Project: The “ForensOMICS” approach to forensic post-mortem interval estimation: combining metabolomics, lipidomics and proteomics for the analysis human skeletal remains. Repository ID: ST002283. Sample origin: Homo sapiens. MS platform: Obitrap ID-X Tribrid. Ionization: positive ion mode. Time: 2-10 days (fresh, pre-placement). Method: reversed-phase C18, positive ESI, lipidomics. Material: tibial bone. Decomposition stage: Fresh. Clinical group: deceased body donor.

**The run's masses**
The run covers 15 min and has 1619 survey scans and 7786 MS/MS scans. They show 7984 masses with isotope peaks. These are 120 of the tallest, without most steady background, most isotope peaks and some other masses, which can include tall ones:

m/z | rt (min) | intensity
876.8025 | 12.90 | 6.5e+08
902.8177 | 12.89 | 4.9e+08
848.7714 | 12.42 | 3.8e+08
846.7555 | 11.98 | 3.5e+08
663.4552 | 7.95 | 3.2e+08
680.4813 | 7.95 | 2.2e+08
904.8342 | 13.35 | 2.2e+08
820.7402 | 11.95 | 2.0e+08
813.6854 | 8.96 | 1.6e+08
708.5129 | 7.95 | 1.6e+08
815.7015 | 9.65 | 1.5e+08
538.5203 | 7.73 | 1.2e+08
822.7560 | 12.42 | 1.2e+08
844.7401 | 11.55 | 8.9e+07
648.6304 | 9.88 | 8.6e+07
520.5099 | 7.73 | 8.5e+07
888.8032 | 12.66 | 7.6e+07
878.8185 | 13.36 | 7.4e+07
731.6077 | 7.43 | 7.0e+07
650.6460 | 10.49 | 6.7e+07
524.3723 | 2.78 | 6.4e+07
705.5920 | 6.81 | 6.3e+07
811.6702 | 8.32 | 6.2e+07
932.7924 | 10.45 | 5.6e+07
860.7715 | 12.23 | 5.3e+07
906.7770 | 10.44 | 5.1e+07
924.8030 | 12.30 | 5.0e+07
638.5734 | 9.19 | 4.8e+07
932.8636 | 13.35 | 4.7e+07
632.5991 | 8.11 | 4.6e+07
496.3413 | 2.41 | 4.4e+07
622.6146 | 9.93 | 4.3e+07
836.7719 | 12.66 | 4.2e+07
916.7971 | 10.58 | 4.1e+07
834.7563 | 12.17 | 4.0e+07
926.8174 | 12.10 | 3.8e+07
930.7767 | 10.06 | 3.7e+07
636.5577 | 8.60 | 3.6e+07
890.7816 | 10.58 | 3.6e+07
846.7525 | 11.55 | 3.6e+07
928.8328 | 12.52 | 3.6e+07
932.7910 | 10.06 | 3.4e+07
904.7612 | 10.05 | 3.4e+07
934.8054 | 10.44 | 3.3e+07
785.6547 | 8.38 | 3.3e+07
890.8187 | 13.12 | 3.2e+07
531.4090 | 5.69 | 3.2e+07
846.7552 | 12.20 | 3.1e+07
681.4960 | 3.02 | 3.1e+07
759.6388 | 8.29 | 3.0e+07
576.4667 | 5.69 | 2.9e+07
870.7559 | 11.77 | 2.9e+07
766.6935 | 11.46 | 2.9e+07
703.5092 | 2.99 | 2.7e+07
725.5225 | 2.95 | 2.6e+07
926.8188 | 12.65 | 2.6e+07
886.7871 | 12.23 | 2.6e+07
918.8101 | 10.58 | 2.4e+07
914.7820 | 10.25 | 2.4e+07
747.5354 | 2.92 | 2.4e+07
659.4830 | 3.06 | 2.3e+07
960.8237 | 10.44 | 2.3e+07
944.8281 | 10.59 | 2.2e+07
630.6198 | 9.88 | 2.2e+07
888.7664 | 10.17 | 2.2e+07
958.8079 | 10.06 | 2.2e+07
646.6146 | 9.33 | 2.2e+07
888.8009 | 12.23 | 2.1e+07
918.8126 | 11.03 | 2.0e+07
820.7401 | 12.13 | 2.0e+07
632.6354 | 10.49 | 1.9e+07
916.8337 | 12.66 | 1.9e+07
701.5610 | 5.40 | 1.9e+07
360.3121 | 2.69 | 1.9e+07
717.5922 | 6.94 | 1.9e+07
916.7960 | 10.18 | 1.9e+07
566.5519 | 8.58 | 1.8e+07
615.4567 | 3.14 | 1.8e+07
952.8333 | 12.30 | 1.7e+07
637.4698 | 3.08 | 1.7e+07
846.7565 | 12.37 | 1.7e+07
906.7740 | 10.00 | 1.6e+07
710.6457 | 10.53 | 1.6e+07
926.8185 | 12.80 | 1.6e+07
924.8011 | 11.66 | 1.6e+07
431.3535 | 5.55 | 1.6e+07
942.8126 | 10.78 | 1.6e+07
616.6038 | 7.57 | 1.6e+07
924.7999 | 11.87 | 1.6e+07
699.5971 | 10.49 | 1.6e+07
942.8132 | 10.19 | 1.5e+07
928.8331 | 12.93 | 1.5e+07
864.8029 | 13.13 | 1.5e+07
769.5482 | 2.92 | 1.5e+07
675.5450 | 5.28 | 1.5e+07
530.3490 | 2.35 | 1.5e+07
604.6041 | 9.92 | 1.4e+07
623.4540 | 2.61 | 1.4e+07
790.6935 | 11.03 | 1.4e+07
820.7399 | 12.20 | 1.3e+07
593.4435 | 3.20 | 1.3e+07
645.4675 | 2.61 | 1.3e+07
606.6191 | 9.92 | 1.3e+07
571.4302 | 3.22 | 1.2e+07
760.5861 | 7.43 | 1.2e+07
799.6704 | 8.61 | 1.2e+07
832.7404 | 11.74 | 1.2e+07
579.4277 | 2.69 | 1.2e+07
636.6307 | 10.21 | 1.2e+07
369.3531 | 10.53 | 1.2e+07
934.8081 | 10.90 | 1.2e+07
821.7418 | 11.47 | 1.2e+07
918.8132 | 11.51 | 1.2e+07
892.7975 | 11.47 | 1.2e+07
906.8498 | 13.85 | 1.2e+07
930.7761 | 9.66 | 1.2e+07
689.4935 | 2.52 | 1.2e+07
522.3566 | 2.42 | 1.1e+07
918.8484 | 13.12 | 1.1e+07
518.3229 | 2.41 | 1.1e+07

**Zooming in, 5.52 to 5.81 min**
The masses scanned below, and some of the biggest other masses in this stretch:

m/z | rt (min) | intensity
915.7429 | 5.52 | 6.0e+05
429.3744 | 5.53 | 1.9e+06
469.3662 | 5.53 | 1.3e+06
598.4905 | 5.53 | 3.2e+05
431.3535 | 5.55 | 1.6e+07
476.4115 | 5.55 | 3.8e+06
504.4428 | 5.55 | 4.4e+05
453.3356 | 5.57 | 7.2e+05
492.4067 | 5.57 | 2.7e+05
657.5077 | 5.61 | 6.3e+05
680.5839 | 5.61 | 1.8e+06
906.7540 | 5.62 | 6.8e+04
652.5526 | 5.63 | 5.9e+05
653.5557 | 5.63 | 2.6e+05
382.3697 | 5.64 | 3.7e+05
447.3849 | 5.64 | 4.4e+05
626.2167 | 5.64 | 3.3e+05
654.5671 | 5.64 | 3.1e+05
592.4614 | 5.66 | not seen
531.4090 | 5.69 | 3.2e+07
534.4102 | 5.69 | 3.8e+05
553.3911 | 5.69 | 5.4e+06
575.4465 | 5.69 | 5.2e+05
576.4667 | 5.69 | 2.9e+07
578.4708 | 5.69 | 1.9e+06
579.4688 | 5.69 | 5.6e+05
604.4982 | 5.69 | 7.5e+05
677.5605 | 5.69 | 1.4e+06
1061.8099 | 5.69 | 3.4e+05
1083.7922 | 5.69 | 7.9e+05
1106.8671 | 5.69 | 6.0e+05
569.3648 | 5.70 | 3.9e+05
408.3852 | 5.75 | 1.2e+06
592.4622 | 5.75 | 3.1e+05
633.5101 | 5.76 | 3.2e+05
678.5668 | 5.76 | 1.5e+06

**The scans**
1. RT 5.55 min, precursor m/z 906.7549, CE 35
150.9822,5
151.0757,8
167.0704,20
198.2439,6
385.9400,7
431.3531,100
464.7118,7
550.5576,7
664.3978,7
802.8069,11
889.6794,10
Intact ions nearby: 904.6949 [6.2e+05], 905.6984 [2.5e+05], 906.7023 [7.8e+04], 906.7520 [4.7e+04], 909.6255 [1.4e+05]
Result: Ion formula probably C58H100NO6+. A better scan would help confirm this. Confidence 0.74. The spectrum may be mixed.
Peak assignments:
- 550.5576: C36H72NO2+
- 431.3531: C28H47O3+
- 167.0704: C9H11O3+
- 151.0757: C9H11O2+

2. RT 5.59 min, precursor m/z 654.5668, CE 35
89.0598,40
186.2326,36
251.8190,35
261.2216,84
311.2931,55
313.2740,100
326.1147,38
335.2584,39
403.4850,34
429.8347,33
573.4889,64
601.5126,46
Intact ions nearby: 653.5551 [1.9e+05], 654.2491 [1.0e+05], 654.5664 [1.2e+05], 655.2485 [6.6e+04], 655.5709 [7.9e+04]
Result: Likely formula C39H72O6 ([M+NH4]+, ion C39H76NO6+). A better scan would help confirm this. Confidence 0.78.
Peak assignments:
- 573.4889: C37H65O4+
- 335.2584: C21H35O3+
- 313.2740: C19H37O3+
- 261.2216: C18H29O+

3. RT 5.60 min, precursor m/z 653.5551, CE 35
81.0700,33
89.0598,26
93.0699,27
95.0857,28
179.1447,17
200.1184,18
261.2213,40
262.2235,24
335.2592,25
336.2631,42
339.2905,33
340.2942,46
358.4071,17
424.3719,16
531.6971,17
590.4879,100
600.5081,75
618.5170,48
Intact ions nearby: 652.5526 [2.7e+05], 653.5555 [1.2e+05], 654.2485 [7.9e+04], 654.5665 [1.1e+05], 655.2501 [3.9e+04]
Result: Composition C39H74NO6+; not identified further. The selected precursor is its M+1 isotope peak.

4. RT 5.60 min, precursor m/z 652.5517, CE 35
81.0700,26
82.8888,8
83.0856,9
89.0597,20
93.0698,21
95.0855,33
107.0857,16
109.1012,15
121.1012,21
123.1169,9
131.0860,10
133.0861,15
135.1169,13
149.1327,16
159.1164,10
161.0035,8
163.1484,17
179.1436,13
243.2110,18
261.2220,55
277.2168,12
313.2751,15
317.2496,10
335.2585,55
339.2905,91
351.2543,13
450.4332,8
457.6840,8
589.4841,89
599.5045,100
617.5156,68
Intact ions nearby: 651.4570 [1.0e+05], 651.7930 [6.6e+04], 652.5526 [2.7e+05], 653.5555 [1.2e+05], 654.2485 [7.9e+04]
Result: Ion formula probably C39H74NO6+.
Peak assignments:
- 617.5156: C39H69O5+ (loss of H2O + NH3)
- 599.5045: C39H67O4+ (loss of 2 H2O + NH3)
- 589.4841: C37H65O5+
- 351.2543: C21H35O4+
- 339.2905: C21H39O3+
- 335.2585: C21H35O3+
- 313.2751: C19H37O3+
- 277.2168: C18H29O2+
- 261.2220: C18H29O+
- 243.2110: C18H27+
- 179.1436: C12H19O+
- 163.1484: C12H19+
- 159.1164: C12H15+
- 149.1327: C11H17+
- 135.1169: C10H15+
- 131.0860: C10H11+
- 123.1169: C9H15+
- 121.1012: C9H13+
- 109.1012: C8H13+
- 107.0857: C8H11+
- 95.0855: C7H11+
- 93.0698: C7H9+
- 83.0856: C6H11+
- 81.0700: C6H9+

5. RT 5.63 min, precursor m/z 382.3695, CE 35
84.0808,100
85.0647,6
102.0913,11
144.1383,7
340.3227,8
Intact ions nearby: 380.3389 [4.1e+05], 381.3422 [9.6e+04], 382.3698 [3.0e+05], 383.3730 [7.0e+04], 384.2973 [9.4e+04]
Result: Ion formula probably C24H48NO2+. Confidence 0.65.
Peak assignments:
- 144.1383: C8H18NO+
- 102.0913: C5H12NO+
- 85.0647: C5H9O+
- 84.0808: C5H10N+

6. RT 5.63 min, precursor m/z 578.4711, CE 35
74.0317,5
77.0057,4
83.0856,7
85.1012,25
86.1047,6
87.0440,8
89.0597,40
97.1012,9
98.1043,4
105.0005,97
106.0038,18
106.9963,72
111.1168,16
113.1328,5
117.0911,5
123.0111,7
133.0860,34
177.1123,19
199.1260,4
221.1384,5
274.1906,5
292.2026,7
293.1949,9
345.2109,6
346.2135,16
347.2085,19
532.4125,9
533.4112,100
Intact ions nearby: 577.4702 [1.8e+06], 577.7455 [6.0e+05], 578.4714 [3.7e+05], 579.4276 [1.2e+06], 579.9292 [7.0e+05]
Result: Mass differences fit C2H7N to 533.4112. Fragments with one fitting formula: 111.1168 C8H15+, 97.1012 C7H13+, 89.0597 C4H9O2+, 87.0440 C4H7O2+, 85.1012 C6H13+, 83.0856 C6H11+. The spectrum may be mixed.

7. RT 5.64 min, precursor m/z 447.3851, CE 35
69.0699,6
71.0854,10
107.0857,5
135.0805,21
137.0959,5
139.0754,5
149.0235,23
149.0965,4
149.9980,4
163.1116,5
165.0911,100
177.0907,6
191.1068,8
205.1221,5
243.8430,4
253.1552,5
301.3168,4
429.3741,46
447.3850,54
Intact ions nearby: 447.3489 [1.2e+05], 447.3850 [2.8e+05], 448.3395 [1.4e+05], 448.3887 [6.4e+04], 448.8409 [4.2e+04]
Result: Composition C29H51O3+; not identified further. Confidence 0.94.
Peak assignments:
- 447.3850: C29H51O3+ (precursor)
- 429.3741: C29H49O2+ (loss of H2O)
- 205.1221: C13H17O2+
- 191.1068: C12H15O2+
- 177.0907: C11H13O2+
- 165.0911: C10H13O2+
- 163.1116: C11H15O+
- 149.0965: C10H13O+
- 139.0754: C8H11O2+
- 137.0959: C9H13O+
- 135.0805: C9H11O+
- 107.0857: C8H11+
- 71.0854: C5H11+
- 69.0699: C5H9+

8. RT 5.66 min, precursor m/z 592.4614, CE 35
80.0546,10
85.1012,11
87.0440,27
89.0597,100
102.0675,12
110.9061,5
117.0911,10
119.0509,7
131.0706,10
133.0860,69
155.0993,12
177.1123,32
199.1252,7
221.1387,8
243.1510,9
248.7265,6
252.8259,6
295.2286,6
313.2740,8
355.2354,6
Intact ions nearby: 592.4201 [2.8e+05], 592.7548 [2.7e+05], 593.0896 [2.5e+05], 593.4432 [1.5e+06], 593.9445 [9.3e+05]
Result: Fragments with one fitting formula: 131.0706 C6H11O3+, 117.0911 C6H13O2+, 89.0597 C4H9O2+, 87.0440 C4H7O2+, 85.1012 C6H13+.

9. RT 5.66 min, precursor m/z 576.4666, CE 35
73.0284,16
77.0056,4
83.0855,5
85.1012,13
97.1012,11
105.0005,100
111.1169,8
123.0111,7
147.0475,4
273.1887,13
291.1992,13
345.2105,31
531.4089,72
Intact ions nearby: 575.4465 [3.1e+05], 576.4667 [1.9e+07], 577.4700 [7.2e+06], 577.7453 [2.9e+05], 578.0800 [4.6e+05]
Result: Likely formula C32H62O5S ([M+NH4]+, ion C32H66NO5S+). Confidence 0.95.
Peak assignments:
- 531.4089: C30H59O5S+ (loss of C2H7N)
- 291.1992: C15H31O3S+
- 273.1887: C15H29O2S+
- 147.0475: C6H11O2S+
- 123.0111: C3H7O3S+
- 111.1169: C8H15+
- 105.0005: C3H5O2S+
- 97.1012: C7H13+
- 85.1012: C6H13+
- 83.0855: C6H11+
- 77.0056: C2H5OS+
- 73.0284: C3H5O2+

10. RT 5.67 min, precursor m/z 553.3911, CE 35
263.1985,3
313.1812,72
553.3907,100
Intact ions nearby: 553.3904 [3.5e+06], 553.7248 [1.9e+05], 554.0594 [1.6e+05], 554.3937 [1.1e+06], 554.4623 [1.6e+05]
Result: Likely formula C30H58O5S ([M+Na]+, ion C30H58NaO5S+). Another ion of the same compound would help confirm this. Confidence 0.93.
Peak assignments:
- 553.3907: C30H58NaO5S+ (precursor)
- 313.1812: C15H30NaO3S+
- 263.1985: C15H28NaO2+

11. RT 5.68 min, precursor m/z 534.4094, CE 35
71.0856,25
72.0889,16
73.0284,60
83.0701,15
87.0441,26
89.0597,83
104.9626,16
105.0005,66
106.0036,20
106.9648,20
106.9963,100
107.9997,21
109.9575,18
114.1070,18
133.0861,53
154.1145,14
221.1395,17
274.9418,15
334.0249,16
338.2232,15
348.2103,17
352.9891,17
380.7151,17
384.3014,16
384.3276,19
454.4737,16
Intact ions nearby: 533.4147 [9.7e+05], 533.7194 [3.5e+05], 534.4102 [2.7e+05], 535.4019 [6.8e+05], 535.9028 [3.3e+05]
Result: Fragments with one fitting formula: 89.0597 C4H9O2+, 87.0441 C4H7O2+, 73.0284 C3H5O2+, 71.0856 C5H11+. The spectrum may be mixed.

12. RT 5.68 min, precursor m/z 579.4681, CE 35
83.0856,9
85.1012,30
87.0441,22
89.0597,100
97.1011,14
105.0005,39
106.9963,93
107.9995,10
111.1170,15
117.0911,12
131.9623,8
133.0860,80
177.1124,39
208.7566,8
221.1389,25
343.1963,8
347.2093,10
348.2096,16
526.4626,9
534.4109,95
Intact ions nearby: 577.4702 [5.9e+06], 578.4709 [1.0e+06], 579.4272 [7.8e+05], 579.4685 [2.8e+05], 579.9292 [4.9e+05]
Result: Mass differences fit C2H7N to 534.4109. Fragments with one fitting formula: 117.0911 C6H13O2+, 111.1170 C8H15+, 97.1011 C7H13+, 89.0597 C4H9O2+, 87.0441 C4H7O2+, 85.1012 C6H13+, 83.0856 C6H11+. The spectrum may be mixed.

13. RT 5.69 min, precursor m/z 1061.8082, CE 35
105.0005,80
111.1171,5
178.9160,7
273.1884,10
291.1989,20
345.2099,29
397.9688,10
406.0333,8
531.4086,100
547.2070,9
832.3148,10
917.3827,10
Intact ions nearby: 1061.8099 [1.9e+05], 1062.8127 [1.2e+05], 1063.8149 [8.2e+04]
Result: Comes out with scan 10, and the two masses fit one molecule, C30H58O5S, as [M+Na]+ there and [2M+H]+ here. That would make the ion C60H117O10S2+.
Peak assignments:
- 345.2099: C18H33O4S+
- 291.1989: C15H31O3S+
- 273.1884: C15H29O2S+
- 111.1171: C8H15+
- 105.0005: C3H5O2S+

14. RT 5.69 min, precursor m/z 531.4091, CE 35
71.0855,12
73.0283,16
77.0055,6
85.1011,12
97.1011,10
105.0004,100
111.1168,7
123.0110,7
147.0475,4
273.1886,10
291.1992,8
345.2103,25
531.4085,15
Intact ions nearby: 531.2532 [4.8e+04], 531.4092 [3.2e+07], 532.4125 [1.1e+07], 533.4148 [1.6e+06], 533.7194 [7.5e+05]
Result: Appears at about the same time as scan 9, whose fragments include this mass, so it may be a piece broken off in the ion source. Going by this scan only: Composition C30H59O5S+; not identified further. Confidence 1.00.
Peak assignments:
- 531.4085: C30H59O5S+ (precursor)
- 345.2103: C18H33O4S+
- 291.1992: C15H31O3S+
- 273.1886: C15H29O2S+
- 147.0475: C6H11O2S+
- 123.0110: C3H7O3S+
- 111.1168: C8H15+
- 105.0004: C3H5O2S+
- 97.1011: C7H13+
- 85.1011: C6H13+
- 77.0055: C2H5OS+
- 73.0283: C3H5O2+
- 71.0855: C5H11+

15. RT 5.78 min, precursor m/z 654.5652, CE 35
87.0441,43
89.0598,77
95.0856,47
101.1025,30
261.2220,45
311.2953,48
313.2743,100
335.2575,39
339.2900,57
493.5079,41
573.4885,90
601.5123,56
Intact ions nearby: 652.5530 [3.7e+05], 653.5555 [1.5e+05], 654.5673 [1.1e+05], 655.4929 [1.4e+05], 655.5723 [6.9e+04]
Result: Likely formula C39H72O6 ([M+NH4]+, ion C39H76NO6+). A better scan would help confirm this. Confidence 0.77.
Peak assignments:
- 573.4885: C37H65O4+
- 339.2900: C21H39O3+
- 335.2575: C21H35O3+
- 313.2743: C19H37O3+
- 311.2953: C20H39O2+
- 261.2220: C18H29O+
- 95.0856: C7H11+
- 87.0441: C4H7O2+

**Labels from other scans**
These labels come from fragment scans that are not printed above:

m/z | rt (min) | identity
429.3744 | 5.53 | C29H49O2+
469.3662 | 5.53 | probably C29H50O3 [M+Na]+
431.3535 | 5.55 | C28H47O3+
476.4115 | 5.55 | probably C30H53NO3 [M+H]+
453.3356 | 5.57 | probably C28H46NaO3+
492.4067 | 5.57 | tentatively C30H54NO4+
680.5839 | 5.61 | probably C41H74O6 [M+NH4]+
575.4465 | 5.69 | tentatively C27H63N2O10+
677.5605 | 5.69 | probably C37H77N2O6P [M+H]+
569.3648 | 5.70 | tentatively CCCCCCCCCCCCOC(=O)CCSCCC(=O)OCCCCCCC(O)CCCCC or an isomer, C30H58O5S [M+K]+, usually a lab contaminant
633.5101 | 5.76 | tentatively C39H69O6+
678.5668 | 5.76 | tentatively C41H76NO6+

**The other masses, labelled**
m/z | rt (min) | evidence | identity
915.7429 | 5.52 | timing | probably [2M+Na]+ of the molecule that gives 469.3662 (C29H50O3)
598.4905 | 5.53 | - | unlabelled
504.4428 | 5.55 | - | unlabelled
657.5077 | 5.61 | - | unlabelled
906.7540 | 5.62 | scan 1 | tentatively C58H100NO6+ (the spectrum may be mixed)
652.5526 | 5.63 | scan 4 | tentatively C39H74NO6+
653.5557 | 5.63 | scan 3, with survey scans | probably an isotope peak of 652.5526
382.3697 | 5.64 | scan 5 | tentatively C24H48NO2+
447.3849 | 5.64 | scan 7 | C29H51O3+
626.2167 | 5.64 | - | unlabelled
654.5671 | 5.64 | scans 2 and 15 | probably C39H72O6 [M+NH4]+
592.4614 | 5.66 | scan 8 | unlabelled
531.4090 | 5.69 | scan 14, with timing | probably [M+H]+ of the molecule that gives 569.3648 (tentatively CCCCCCCCCCCCOC(=O)CCSCCC(=O)OCCCCCCC(O)CCCCC or an isomer), usually a lab contaminant
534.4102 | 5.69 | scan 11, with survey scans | probably an isotope peak of 531.4090
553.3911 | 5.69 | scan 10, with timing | probably [M+Na]+ of the molecule that gives 569.3648 (tentatively CCCCCCCCCCCCOC(=O)CCSCCC(=O)OCCCCCCC(O)CCCCC or an isomer), usually a lab contaminant
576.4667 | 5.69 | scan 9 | probably C32H62O5S [M+NH4]+
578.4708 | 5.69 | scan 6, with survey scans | probably an isotope peak of 576.4667
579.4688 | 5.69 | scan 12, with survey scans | probably an isotope peak of 576.4667
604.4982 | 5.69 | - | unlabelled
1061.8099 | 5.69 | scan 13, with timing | probably [2M+H]+ of the molecule that gives 569.3648 (tentatively CCCCCCCCCCCCOC(=O)CCSCCC(=O)OCCCCCCC(O)CCCCC or an isomer), usually a lab contaminant
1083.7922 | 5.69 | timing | probably [2M+Na]+ of the molecule that gives 569.3648 (tentatively CCCCCCCCCCCCOC(=O)CCSCCC(=O)OCCCCCCC(O)CCCCC or an isomer), usually a lab contaminant
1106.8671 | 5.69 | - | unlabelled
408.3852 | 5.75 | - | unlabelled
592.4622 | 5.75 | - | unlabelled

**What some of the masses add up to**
- At 5.53 min, 2 masses probably come from one molecule, C29H50O3: 469.3662 [M+Na]+ and 915.7429 [2M+Na]+.
- At 5.70 min, 5 masses probably come from one molecule, tentatively CCCCCCCCCCCCOC(=O)CCSCCC(=O)OCCCCCCC(O)CCCCC or an isomer (C30H58O5S), usually a lab contaminant: 569.3648 [M+K]+, 531.4090 [M+H]+, 553.3911 [M+Na]+, 1061.8099 [2M+H]+ and 1083.7922 [2M+Na]+.